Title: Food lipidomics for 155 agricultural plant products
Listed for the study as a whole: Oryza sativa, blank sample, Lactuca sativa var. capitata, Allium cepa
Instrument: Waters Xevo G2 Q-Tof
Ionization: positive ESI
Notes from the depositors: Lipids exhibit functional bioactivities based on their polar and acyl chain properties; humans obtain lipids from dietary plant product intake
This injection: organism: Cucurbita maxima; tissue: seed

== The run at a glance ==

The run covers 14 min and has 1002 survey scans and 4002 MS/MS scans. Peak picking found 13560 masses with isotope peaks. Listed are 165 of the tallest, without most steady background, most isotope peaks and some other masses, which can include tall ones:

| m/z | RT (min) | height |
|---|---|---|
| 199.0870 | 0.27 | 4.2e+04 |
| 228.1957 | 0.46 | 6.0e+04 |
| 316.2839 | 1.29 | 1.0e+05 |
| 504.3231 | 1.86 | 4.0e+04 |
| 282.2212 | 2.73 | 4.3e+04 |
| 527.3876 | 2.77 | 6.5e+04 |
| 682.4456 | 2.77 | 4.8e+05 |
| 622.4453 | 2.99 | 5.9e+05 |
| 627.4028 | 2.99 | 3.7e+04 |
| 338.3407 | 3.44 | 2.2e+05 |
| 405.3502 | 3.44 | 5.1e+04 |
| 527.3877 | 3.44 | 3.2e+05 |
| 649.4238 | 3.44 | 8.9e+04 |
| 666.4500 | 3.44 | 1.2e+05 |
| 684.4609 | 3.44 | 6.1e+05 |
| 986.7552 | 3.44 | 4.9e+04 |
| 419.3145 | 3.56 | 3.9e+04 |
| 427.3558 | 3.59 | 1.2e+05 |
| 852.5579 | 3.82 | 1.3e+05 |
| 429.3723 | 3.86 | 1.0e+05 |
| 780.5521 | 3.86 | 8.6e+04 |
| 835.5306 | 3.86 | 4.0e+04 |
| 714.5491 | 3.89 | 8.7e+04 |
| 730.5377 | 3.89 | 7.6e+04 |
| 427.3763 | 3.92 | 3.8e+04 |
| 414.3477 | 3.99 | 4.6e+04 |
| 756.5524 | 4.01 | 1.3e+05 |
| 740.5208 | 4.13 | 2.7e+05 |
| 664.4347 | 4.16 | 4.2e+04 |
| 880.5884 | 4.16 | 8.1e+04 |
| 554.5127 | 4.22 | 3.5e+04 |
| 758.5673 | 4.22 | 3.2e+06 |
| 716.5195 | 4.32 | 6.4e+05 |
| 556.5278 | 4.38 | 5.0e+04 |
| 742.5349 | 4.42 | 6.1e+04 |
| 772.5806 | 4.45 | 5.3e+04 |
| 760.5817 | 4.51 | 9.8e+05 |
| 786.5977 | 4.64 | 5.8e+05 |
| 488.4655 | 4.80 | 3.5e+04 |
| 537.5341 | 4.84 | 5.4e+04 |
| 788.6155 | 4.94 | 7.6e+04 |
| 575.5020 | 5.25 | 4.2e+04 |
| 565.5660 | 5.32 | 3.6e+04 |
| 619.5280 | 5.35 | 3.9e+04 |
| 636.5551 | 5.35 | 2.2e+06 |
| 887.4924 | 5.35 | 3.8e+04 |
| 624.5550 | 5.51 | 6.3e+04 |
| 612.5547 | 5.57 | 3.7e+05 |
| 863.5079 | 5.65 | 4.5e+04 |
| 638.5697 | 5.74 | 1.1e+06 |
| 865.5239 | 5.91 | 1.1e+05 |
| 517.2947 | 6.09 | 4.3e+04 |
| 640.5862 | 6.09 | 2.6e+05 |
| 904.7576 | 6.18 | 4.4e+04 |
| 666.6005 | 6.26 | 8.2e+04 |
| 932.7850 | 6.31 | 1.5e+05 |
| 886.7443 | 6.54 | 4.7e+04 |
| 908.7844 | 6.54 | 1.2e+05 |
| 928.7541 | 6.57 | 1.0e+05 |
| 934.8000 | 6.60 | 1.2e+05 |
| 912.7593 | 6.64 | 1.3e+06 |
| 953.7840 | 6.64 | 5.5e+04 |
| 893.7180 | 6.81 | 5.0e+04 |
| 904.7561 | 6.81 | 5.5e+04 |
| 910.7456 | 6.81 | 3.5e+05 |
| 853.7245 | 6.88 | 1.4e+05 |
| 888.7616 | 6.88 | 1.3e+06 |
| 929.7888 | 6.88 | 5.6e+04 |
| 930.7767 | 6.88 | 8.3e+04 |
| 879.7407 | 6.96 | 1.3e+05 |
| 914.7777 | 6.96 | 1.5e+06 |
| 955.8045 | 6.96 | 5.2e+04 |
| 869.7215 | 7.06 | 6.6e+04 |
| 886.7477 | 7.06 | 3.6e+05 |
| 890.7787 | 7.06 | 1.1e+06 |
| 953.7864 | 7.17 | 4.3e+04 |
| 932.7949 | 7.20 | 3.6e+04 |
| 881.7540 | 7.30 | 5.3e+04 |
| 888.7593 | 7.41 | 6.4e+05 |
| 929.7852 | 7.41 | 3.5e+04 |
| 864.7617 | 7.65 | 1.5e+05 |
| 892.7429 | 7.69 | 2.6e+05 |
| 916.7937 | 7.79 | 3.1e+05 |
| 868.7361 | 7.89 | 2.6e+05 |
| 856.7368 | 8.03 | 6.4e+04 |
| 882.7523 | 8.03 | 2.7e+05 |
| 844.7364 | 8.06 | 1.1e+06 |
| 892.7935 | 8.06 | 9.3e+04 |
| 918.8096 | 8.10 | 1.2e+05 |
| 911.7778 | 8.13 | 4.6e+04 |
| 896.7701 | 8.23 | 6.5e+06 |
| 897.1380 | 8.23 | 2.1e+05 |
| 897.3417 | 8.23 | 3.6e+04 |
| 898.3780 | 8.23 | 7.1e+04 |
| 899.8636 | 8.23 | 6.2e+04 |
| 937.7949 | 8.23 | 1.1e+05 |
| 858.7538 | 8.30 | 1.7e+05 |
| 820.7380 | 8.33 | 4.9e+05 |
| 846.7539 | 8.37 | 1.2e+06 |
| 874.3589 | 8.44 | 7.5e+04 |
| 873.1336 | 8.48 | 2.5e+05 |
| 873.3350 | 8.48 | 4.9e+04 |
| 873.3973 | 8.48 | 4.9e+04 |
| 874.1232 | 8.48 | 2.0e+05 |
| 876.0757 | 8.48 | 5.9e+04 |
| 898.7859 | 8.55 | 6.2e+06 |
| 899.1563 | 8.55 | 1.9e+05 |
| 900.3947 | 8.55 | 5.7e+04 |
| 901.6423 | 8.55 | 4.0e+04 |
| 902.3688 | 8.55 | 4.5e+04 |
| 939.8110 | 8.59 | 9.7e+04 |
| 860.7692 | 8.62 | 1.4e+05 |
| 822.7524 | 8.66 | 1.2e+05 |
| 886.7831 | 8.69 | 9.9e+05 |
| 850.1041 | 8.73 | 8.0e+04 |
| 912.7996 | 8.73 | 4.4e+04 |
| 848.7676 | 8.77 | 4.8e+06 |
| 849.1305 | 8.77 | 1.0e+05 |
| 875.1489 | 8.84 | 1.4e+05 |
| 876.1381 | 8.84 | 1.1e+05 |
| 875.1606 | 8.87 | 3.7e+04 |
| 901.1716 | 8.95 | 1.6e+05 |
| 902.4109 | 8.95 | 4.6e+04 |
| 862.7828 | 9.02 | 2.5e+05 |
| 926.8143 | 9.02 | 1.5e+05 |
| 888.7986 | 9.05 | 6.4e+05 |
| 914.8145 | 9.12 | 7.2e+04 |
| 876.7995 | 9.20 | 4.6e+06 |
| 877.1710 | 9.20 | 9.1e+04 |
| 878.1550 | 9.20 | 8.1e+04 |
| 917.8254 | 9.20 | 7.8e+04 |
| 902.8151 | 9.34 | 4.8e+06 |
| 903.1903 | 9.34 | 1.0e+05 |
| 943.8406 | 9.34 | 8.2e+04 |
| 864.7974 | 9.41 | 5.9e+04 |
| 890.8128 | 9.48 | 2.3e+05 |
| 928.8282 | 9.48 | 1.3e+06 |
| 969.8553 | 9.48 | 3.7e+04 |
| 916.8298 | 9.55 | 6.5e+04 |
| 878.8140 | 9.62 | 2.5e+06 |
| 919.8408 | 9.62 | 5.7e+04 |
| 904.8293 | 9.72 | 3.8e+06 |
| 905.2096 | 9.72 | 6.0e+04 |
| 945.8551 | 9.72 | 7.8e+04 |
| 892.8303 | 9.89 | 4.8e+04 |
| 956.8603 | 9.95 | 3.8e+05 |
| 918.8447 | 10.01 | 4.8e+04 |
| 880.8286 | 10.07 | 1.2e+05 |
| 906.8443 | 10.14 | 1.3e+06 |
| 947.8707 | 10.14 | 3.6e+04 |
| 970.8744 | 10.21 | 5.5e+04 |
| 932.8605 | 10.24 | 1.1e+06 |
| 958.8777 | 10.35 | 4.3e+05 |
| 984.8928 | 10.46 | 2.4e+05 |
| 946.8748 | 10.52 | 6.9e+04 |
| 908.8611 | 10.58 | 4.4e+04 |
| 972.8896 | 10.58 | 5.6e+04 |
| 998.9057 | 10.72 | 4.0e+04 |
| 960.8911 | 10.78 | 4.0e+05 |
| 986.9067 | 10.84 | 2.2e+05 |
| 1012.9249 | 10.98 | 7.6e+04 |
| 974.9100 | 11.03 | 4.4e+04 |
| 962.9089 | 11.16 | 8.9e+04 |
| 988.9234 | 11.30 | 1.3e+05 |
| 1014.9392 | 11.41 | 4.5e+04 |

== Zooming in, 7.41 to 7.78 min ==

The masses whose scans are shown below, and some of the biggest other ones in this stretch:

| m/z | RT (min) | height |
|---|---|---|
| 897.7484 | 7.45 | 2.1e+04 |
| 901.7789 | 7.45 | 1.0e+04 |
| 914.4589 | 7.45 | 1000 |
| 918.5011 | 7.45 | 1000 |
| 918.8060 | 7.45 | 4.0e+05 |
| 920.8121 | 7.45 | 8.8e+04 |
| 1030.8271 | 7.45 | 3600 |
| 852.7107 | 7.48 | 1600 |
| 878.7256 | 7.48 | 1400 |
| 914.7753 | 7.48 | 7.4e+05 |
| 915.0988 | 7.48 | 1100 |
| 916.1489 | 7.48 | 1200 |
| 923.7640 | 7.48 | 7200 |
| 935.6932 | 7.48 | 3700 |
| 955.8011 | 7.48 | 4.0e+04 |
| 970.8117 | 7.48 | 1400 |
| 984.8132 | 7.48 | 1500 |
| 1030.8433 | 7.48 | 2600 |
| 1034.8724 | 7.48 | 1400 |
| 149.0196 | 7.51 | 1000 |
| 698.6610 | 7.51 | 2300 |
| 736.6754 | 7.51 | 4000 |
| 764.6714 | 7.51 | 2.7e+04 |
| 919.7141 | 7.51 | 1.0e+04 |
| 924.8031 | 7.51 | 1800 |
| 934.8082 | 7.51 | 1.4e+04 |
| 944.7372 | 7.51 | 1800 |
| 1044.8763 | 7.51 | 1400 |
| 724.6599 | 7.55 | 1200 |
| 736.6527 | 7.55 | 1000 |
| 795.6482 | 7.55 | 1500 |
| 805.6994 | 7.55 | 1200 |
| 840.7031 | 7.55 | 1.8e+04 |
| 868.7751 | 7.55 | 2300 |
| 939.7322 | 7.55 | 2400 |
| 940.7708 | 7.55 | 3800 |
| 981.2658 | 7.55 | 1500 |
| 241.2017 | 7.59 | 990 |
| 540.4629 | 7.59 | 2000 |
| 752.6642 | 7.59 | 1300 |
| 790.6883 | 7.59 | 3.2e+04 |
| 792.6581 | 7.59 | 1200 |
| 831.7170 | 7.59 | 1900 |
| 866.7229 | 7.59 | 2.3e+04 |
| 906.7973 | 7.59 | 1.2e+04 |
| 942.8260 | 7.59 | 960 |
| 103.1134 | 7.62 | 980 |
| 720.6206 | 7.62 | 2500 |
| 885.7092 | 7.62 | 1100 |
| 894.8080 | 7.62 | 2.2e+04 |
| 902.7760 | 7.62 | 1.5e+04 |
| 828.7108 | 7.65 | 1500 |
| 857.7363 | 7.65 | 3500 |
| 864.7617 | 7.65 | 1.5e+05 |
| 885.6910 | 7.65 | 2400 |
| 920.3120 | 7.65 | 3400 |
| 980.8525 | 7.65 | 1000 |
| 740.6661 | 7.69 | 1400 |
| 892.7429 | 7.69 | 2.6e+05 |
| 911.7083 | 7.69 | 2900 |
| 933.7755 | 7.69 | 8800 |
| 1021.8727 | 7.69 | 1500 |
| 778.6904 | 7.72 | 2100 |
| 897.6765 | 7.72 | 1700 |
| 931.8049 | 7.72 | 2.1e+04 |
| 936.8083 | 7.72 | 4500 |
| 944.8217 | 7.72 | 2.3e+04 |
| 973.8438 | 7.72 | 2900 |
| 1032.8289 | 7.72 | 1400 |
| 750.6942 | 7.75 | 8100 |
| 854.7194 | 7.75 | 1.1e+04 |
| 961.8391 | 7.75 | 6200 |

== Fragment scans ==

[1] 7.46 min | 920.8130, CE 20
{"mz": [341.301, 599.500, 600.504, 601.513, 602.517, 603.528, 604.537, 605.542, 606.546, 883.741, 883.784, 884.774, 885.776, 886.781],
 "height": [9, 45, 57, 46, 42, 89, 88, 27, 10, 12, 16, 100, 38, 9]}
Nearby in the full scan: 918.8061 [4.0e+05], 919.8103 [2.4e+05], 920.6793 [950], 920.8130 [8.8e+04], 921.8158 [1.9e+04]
Ion formula probably C57H108NO7+. What was isolated is the M+2 isotope of that ion.

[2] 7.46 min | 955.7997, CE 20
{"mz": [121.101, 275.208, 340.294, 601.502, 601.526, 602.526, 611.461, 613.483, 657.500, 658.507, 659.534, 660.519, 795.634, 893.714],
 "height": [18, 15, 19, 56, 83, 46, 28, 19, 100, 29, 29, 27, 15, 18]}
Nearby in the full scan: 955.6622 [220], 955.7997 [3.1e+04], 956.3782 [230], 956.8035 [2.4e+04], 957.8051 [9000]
Ion formula probably C59H107N2O7+. Another ion of the same compound would help confirm this.
Peaks: 121.101: C9H13+; 601.502: C35H69O7+; 611.461: C34H63N2O7+; 657.500: C40H67NO6+•; 658.507: C40H68NO6+; 659.534: C40H71N2O5+; 660.519: C40H70NO6+; 795.634: C50H85NO6+•

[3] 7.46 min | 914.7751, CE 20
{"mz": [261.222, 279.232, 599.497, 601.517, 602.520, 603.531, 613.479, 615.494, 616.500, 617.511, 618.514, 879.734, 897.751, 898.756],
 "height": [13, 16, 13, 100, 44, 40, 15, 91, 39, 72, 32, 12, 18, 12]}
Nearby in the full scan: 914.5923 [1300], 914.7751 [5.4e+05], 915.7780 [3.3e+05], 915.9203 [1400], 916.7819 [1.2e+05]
Ion formula probably C57H104NO7+.
Peaks: 261.222: C18H29O+; 279.232: C18H31O2+; 601.517: C39H69O4+; 603.531: C39H71O4+; 613.479: C39H65O5+; 615.494: C39H67O5+; 617.511: C39H69O5+; 897.751: C57H101O7+ (loss of NH3); 898.756: C56H100NO7+ (loss of CH4)

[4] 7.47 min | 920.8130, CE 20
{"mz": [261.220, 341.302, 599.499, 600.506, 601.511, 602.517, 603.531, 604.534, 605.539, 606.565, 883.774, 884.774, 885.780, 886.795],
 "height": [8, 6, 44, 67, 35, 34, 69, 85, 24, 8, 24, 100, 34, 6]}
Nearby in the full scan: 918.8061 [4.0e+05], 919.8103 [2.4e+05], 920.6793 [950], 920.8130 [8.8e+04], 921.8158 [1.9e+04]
Ion formula probably C57H108NO7+. What was isolated is the M+2 isotope of that ion.

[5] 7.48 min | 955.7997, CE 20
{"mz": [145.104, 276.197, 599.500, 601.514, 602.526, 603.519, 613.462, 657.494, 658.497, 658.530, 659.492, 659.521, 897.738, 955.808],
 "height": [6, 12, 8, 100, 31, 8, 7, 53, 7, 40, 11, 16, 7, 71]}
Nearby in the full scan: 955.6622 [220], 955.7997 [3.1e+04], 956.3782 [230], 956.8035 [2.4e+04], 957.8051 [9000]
Ion formula probably C59H107N2O7+. Another ion of the same compound would help confirm this.
Peaks: 276.197: C17H26NO2+; 601.514: C34H69N2O6+; 613.462: C37H61N2O5+; 657.494: C40H67NO6+•; 658.530: C40H70N2O5+•; 659.492: C40H67O7+; 659.521: C41H71O6+; 955.808: C59H107N2O7+ precursor

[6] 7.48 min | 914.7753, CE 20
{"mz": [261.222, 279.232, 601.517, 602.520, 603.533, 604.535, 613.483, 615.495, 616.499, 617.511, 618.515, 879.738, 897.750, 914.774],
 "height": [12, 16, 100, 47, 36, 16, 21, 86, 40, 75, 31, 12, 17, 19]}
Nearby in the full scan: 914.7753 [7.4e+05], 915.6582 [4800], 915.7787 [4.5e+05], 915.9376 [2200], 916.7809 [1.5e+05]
Ion formula probably C57H104NO7+.
Peaks: 261.222: C18H29O+; 279.232: C18H31O2+; 601.517: C39H69O4+; 603.533: C39H71O4+; 613.483: C39H65O5+; 615.495: C39H67O5+; 617.511: C39H69O5+; 879.738: C57H99O6+ (loss of H2O + NH3); 897.750: C57H101O7+ (loss of NH3); 914.774: C57H104NO7+ precursor

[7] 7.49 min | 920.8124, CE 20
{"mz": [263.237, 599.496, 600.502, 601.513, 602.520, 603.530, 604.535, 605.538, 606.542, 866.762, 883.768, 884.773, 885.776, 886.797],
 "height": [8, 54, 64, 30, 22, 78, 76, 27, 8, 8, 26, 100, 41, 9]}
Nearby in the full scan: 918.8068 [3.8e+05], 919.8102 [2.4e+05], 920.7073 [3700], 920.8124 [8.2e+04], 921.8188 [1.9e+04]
Ion formula probably C57H108NO7+. What was isolated is the M+2 isotope of that ion.

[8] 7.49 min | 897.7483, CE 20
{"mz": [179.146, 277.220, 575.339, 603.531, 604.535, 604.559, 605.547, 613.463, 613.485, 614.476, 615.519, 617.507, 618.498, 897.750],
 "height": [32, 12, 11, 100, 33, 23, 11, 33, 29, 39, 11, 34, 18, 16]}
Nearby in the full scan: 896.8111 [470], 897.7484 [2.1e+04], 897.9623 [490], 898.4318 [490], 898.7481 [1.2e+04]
Appears at about the same time as scan 3, which has this ion among its fragments, so it may be a piece formed before the scan. Without that clue: Ion formula C57H101O7+; adduct and structure open. Another ion of the same compound would help confirm this. Much of the strong signal is not assigned to this ion.

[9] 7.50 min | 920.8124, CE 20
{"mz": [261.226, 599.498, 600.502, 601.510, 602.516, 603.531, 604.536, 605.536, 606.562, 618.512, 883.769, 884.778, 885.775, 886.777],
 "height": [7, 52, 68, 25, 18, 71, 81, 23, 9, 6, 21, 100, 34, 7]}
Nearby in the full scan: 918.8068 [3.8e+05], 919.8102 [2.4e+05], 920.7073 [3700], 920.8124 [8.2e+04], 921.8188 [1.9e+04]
Ion formula C57H108NO7+; adduct and structure open. What was isolated is the M+2 isotope of that ion.

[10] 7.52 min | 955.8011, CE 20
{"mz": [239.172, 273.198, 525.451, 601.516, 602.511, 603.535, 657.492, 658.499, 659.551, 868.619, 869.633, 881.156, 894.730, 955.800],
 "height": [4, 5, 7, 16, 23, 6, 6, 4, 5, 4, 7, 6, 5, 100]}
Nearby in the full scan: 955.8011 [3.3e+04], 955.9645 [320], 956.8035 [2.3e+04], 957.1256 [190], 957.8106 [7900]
Ion formula probably C59H107N2O7+. Another ion of the same compound would help confirm this.
Peaks: 273.198: C17H25N2O+; 657.492: C40H67NO6+•; 658.499: C40H68NO6+; 659.551: C41H73NO5+•; 894.730: C57H98O7+•; 955.800: C59H107N2O7+ precursor

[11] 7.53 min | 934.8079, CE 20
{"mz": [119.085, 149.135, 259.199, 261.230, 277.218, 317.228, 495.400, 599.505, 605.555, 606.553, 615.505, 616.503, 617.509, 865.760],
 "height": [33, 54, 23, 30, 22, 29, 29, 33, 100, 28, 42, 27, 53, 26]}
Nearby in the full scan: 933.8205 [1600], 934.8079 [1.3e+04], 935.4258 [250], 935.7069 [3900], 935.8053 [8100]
Ion formula probably C57H108NO8+.
Peaks: 119.085: C9H11+; 277.218: C18H29O2+; 317.228: C24H29+; 495.400: C37H51+; 605.555: C39H73O4+; 616.503: C39H68O5+•

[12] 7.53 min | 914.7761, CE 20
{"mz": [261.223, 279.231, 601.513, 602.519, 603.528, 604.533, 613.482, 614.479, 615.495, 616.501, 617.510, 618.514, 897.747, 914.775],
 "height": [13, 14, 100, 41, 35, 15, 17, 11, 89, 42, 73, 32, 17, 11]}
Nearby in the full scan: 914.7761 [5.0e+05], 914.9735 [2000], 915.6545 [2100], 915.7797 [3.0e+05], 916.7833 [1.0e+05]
Ion formula C57H104NO7+; adduct and structure open.
Peaks: 261.223: C18H29O+; 279.231: C18H31O2+; 613.482: C39H65O5+; 614.479: C38H64NO5+; 615.495: C39H67O5+; 617.510: C39H69O5+; 914.775: C57H104NO7+ precursor

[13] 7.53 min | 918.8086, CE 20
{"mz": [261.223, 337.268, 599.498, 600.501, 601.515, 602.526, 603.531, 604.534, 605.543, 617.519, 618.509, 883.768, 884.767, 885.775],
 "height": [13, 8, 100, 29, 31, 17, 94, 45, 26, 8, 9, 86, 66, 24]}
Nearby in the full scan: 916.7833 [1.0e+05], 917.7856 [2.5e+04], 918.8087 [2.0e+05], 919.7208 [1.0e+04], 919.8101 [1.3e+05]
Ion formula C57H108NO7+; adduct and structure open. Likely class: Glycerolipids.
Peaks: 261.223: C18H29O+; 601.515: C39H69O4+; 602.526: C39H70O4+•; 603.531: C39H71O4+; 617.519: C39H69O5+; 618.509: C38H68NO5+; 884.767: C56H102NO6+

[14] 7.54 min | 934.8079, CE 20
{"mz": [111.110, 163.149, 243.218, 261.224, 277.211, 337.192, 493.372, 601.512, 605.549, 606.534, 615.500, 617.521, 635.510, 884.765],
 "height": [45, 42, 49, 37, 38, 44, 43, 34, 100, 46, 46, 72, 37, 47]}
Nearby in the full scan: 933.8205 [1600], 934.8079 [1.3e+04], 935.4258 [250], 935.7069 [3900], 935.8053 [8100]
Ion formula probably C57H108NO8+. This scan alone may not settle the call.
Peaks: 163.149: C12H19+; 493.372: C26H53O8+; 605.549: C39H73O4+; 606.534: C34H72NO7+; 635.510: C38H69NO6+•; 884.765: C56H102NO6+

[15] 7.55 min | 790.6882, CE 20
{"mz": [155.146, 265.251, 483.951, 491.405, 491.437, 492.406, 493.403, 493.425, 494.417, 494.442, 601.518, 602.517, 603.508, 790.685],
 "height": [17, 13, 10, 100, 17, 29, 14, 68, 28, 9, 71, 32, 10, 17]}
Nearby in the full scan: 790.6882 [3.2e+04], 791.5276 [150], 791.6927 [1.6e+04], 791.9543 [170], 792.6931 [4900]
Ion formula C49H92NO6+; adduct and structure open. Likely class: Glycerolipids.
Peaks: 265.251: C18H33O+; 493.425: C31H57O4+; 494.417: C30H56NO4+; 601.518: C39H69O4+ (loss of C10H23NO2); 602.517: C38H68NO4+ (loss of C11H24O2); 790.685: C49H92NO6+ precursor

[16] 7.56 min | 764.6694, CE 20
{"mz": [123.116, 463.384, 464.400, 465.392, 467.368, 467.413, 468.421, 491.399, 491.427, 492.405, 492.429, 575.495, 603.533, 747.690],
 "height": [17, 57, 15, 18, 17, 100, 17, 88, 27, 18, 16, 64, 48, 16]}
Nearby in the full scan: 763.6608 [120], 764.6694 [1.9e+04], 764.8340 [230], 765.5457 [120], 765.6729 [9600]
Ion formula probably C47H90NO6+.
Peaks: 465.392: C29H53O4+; 491.399: C30H53NO4+•; 491.427: C28H59O6+; 492.405: C30H54NO4+; 492.429: C27H58NO6+; 575.495: C36H65NO4+•; 603.533: C39H71O4+ (loss of C8H19NO2)

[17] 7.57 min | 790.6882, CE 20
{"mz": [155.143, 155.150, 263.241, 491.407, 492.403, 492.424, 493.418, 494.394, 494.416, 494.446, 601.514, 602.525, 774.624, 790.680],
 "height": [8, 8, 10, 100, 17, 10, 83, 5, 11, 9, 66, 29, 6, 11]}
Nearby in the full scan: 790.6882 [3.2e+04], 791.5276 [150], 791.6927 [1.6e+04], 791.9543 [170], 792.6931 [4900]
Ion C49H92NO6+, likely [M+NH4]+ of C49H88O6; structure open.

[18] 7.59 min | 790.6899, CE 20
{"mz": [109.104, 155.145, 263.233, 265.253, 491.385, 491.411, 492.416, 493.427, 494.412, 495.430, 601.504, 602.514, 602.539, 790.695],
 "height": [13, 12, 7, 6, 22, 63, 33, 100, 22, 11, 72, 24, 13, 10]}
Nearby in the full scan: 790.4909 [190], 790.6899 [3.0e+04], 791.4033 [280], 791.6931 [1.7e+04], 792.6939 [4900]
Ion formula C49H92NO6+; adduct and structure open.
Peaks: 265.253: C18H33O+; 491.411: C31H55O4+; 492.416: C31H56O4+•; 493.427: C31H57O4+; 601.504: C38H67NO4+•; 602.514: C38H68NO4+ (loss of C11H24O2); 602.539: C35H72NO6+ (loss of C14H20); 790.695: C49H92NO6+ precursor

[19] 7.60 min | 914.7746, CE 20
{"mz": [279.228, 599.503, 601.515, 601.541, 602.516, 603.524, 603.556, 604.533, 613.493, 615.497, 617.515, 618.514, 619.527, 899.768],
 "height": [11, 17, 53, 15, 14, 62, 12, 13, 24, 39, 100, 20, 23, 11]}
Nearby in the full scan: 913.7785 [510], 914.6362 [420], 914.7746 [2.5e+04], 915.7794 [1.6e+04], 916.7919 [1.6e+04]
Ion formula C57H104NO7+; adduct and structure open.
Peaks: 599.503: C39H67O4+; 601.515: C39H69O4+; 601.541: C36H73O6+; 603.524: C38H69NO4+•; 603.556: C36H75O6+; 604.533: C38H70NO4+; 615.497: C39H67O5+; 617.515: C39H69O5+; 619.527: C39H71O5+

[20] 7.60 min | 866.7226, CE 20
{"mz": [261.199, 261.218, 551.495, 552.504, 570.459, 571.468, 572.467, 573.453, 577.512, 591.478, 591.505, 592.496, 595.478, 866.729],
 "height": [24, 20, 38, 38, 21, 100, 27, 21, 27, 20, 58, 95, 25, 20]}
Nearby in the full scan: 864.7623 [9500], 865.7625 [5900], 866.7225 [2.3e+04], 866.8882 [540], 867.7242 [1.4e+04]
Ion formula probably C55H96NO6+. Likely class: Glycerolipids.
Peaks: 571.468: C37H63O4+; 572.467: C36H62NO4+; 573.453: C36H61O5+; 591.478: C40H63O3+; 591.505: C40H65NO2+•; 592.496: C36H66NO5+; 595.478: C35H65NO6+•; 866.729: C55H96NO6+ precursor

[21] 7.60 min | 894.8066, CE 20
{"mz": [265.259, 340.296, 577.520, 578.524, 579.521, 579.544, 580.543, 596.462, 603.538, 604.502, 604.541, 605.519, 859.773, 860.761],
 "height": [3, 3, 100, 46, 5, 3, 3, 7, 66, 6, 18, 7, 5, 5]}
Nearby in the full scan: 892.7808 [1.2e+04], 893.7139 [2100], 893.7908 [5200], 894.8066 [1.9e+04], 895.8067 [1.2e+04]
Tentative: TG 52:1;O (C55H104O7, [M+NH4]+).
Peaks: 577.520: C37H69O4+

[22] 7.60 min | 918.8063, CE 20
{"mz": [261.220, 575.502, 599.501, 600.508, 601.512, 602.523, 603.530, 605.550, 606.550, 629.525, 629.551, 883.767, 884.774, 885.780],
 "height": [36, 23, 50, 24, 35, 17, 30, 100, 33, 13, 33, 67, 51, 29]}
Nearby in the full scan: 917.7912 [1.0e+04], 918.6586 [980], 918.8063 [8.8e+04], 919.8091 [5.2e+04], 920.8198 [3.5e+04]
Ion formula C57H108NO7+; adduct and structure open.
Peaks: 261.220: C18H29O+; 575.502: C37H67O4+; 600.508: C39H68O4+•; 602.523: C39H70O4+•; 603.530: C39H71O4+; 605.550: C39H73O4+; 606.550: C38H72NO4+; 629.551: C41H73O4+; 884.774: C56H102NO6+; 885.780: C56H103NO6+•

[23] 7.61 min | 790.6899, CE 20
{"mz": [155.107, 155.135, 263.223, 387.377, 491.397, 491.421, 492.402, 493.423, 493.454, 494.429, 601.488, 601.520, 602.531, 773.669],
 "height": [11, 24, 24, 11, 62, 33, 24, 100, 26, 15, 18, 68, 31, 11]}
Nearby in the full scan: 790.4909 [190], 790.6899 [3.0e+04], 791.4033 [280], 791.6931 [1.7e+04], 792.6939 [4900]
Ion formula probably C49H92NO6+.
Peaks: 155.107: C9H15O2+; 263.223: C14H31O4+; 491.397: C30H53NO4+•; 493.423: C31H57O4+; 601.520: C39H69O4+ (loss of C10H23NO2); 602.531: C39H70O4+•; 773.669: C49H89O6+ (loss of NH3)

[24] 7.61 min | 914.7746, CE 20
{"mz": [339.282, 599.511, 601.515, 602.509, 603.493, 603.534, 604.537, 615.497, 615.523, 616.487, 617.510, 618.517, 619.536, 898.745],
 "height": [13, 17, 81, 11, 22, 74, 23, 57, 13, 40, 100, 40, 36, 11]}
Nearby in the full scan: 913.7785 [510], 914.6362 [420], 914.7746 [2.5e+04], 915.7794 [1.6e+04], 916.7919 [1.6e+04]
Ion formula probably C57H104NO7+.
Peaks: 601.515: C39H69O4+; 603.534: C39H71O4+; 615.497: C39H67O5+; 617.510: C39H69O5+; 898.745: C56H100NO7+ (loss of CH4)

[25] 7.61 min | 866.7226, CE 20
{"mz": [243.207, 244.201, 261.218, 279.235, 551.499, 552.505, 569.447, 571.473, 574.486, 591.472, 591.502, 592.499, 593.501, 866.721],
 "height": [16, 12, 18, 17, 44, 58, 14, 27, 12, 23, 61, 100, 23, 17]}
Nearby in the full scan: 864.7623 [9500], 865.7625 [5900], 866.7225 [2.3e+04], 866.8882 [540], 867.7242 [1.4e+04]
Ion formula C55H96NO6+; adduct and structure open. This scan alone may not settle the call.

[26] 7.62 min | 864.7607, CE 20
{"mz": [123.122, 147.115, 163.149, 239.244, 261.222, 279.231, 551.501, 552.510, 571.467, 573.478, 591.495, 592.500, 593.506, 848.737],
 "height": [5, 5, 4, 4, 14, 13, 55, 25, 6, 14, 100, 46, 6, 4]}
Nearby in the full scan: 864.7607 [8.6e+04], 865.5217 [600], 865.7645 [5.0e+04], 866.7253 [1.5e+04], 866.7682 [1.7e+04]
Ion formula probably C53H102NO7+.
Peaks: 163.149: C12H19+; 261.222: C18H29O+; 279.231: C18H31O2+; 551.501: C35H67O4+; 591.495: C37H67O5+

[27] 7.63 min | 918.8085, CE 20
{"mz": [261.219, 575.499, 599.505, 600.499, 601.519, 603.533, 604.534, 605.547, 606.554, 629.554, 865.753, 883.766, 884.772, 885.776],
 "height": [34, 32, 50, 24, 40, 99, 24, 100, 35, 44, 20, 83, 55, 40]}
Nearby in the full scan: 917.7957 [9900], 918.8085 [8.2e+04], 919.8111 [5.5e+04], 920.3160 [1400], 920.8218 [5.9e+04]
Ion formula C57H108NO7+; adduct and structure open.
Peaks: 575.499: C37H67O4+; 601.519: C39H69O4+; 603.533: C39H71O4+; 605.547: C39H73O4+; 629.554: C41H73O4+; 884.772: C56H102NO6+; 885.776: C56H103NO6+•

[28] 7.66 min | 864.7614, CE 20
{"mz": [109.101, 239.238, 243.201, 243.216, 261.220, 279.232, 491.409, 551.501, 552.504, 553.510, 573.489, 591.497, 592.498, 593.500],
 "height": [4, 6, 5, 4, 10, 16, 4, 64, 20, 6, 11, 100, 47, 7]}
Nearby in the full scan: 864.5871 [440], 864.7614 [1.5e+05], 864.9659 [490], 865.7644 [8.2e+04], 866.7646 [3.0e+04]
Ion formula C53H102NO7+; adduct and structure open.
Peaks: 239.238: C16H31O+; 261.220: C18H29O+; 279.232: C18H31O2+; 491.409: C31H55O4+; 551.501: C35H67O4+; 591.497: C37H67O5+

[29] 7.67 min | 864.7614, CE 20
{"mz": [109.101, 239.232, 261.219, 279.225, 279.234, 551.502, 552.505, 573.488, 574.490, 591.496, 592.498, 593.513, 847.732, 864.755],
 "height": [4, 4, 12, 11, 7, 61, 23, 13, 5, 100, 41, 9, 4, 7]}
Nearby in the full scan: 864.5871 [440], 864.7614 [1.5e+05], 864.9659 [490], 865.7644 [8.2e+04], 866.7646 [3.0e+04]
Ion formula C53H102NO7+; adduct and structure open.
Peaks: 109.101: C8H13+; 551.502: C35H67O4+; 591.496: C37H67O5+; 593.513: C37H69O5+; 864.755: C53H102NO7+ precursor

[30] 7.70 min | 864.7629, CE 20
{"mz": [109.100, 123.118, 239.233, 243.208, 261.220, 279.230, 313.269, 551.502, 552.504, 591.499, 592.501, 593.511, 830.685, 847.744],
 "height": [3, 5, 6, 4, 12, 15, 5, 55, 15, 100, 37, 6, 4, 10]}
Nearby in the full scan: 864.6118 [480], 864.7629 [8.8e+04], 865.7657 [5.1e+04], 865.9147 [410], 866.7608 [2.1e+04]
Ion formula probably C53H102NO7+.
Peaks: 123.118: C9H15+; 261.220: C18H29O+; 279.230: C18H31O2+; 551.502: C35H67O4+; 591.499: C37H67O5+; 593.511: C37H69O5+; 847.744: C53H99O7+ (loss of NH3)

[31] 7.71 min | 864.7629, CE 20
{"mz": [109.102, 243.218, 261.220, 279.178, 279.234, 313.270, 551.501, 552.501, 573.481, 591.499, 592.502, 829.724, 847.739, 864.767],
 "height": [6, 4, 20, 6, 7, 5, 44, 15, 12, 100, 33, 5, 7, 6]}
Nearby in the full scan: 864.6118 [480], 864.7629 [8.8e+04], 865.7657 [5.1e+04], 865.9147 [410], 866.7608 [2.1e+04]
Ion formula C53H102NO7+; adduct and structure open. Likely class: Glycerolipids.
Peaks: 109.102: C8H13+; 261.220: C18H29O+; 279.234: C18H31O2+; 551.501: C35H67O4+; 552.501: C34H66NO4+; 591.499: C37H67O5+; 829.724: C53H97O6+ (loss of H2O + NH3); 847.739: C53H99O7+ (loss of NH3); 864.767: C53H102NO7+ precursor

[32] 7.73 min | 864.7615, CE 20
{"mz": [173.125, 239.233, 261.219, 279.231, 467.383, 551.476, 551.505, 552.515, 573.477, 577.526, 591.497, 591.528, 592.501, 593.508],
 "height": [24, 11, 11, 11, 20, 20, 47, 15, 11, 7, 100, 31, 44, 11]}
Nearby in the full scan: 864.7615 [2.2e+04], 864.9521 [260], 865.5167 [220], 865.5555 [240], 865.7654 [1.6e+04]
Ion formula probably C53H102NO7+.
Peaks: 279.231: C18H31O2+; 551.505: C35H67O4+; 573.477: C33H65O7+; 591.497: C37H67O5+

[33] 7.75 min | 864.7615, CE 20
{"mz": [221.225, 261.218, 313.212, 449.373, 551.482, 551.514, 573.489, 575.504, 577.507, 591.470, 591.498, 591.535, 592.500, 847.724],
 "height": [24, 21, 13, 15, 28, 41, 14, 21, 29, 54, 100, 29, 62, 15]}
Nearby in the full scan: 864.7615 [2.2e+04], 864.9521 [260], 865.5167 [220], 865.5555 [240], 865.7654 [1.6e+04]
Ion formula C53H102NO7+; adduct and structure open. This scan alone may not settle the call.

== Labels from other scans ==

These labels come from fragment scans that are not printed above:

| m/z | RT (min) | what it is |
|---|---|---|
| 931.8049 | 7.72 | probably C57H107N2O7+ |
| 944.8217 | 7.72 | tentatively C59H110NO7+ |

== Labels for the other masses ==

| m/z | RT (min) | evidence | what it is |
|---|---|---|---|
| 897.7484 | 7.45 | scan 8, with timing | C57H101O7+, probably an in-source fragment of the molecule that gives 914.7753 (tentatively C57H104NO7+) |
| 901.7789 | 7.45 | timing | probably [M+H]+ of the molecule that gives 918.8060 (C57H104O7) |
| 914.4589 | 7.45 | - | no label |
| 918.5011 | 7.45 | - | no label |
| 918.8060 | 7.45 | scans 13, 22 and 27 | C57H108NO7+, which with 901.7789 and 923.7640 fits [M+NH4]+ of C57H104O7 |
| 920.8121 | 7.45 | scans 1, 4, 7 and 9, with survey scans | probably an isotope peak of 918.8060 |
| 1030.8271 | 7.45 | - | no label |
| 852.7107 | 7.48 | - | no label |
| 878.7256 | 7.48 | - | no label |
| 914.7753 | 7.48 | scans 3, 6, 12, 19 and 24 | tentatively C57H104NO7+ |
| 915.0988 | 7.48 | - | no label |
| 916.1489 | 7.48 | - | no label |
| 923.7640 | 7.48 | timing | probably [M+Na]+ of the molecule that gives 918.8060 (C57H104O7) |
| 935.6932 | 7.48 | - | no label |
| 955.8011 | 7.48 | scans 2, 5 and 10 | tentatively C59H107N2O7+ |
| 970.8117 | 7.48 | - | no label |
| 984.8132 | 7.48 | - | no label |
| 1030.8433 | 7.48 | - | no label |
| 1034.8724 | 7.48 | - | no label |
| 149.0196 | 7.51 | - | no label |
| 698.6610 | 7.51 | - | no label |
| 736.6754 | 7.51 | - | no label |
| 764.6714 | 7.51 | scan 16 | tentatively C47H90NO6+ |
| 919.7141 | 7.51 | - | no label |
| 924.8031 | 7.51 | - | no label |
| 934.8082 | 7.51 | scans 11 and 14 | tentatively C57H108NO8+ |
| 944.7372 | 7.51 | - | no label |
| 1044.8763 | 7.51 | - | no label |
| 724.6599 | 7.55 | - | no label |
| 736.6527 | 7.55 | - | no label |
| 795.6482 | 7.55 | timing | probably [M+Na]+ of the molecule that gives 790.6883 (C49H88O6) |
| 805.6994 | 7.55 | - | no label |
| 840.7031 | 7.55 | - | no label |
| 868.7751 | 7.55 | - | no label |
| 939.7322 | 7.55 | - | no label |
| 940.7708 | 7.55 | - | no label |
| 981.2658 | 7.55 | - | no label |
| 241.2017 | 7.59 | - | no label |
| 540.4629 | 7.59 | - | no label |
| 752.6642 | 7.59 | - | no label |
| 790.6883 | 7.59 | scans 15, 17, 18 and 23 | probably C49H88O6 [M+NH4]+ |
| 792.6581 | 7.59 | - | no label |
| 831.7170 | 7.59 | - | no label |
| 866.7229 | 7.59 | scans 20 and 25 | tentatively C55H96NO6+ |
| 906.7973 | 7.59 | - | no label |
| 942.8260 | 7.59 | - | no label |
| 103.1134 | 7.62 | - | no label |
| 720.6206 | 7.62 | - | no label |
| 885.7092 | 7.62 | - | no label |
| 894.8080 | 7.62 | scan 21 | tentatively TG 52:1;O or an isomer, C55H104O7 [M+NH4]+ |
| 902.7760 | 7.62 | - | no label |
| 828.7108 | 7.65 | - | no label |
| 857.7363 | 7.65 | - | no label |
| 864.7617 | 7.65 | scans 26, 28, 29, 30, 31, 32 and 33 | tentatively C53H102NO7+ |
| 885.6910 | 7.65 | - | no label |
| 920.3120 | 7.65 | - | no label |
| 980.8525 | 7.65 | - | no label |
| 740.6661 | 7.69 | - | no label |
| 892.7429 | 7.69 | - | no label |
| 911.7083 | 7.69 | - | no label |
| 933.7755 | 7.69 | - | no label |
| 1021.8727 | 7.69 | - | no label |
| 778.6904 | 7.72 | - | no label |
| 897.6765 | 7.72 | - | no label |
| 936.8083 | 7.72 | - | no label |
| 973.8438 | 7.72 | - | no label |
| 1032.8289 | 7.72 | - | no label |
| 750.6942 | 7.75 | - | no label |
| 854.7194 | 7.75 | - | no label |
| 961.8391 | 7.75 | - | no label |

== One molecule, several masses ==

- At 7.45 min, 3 masses probably come from one molecule, C57H104O7: 918.8060 [M+NH4]+, 901.7789 [M+H]+ and 923.7640 [M+Na]+.
- At 7.59 min, 2 masses probably come from one molecule, C49H88O6: 790.6883 [M+NH4]+ and 795.6482 [M+Na]+.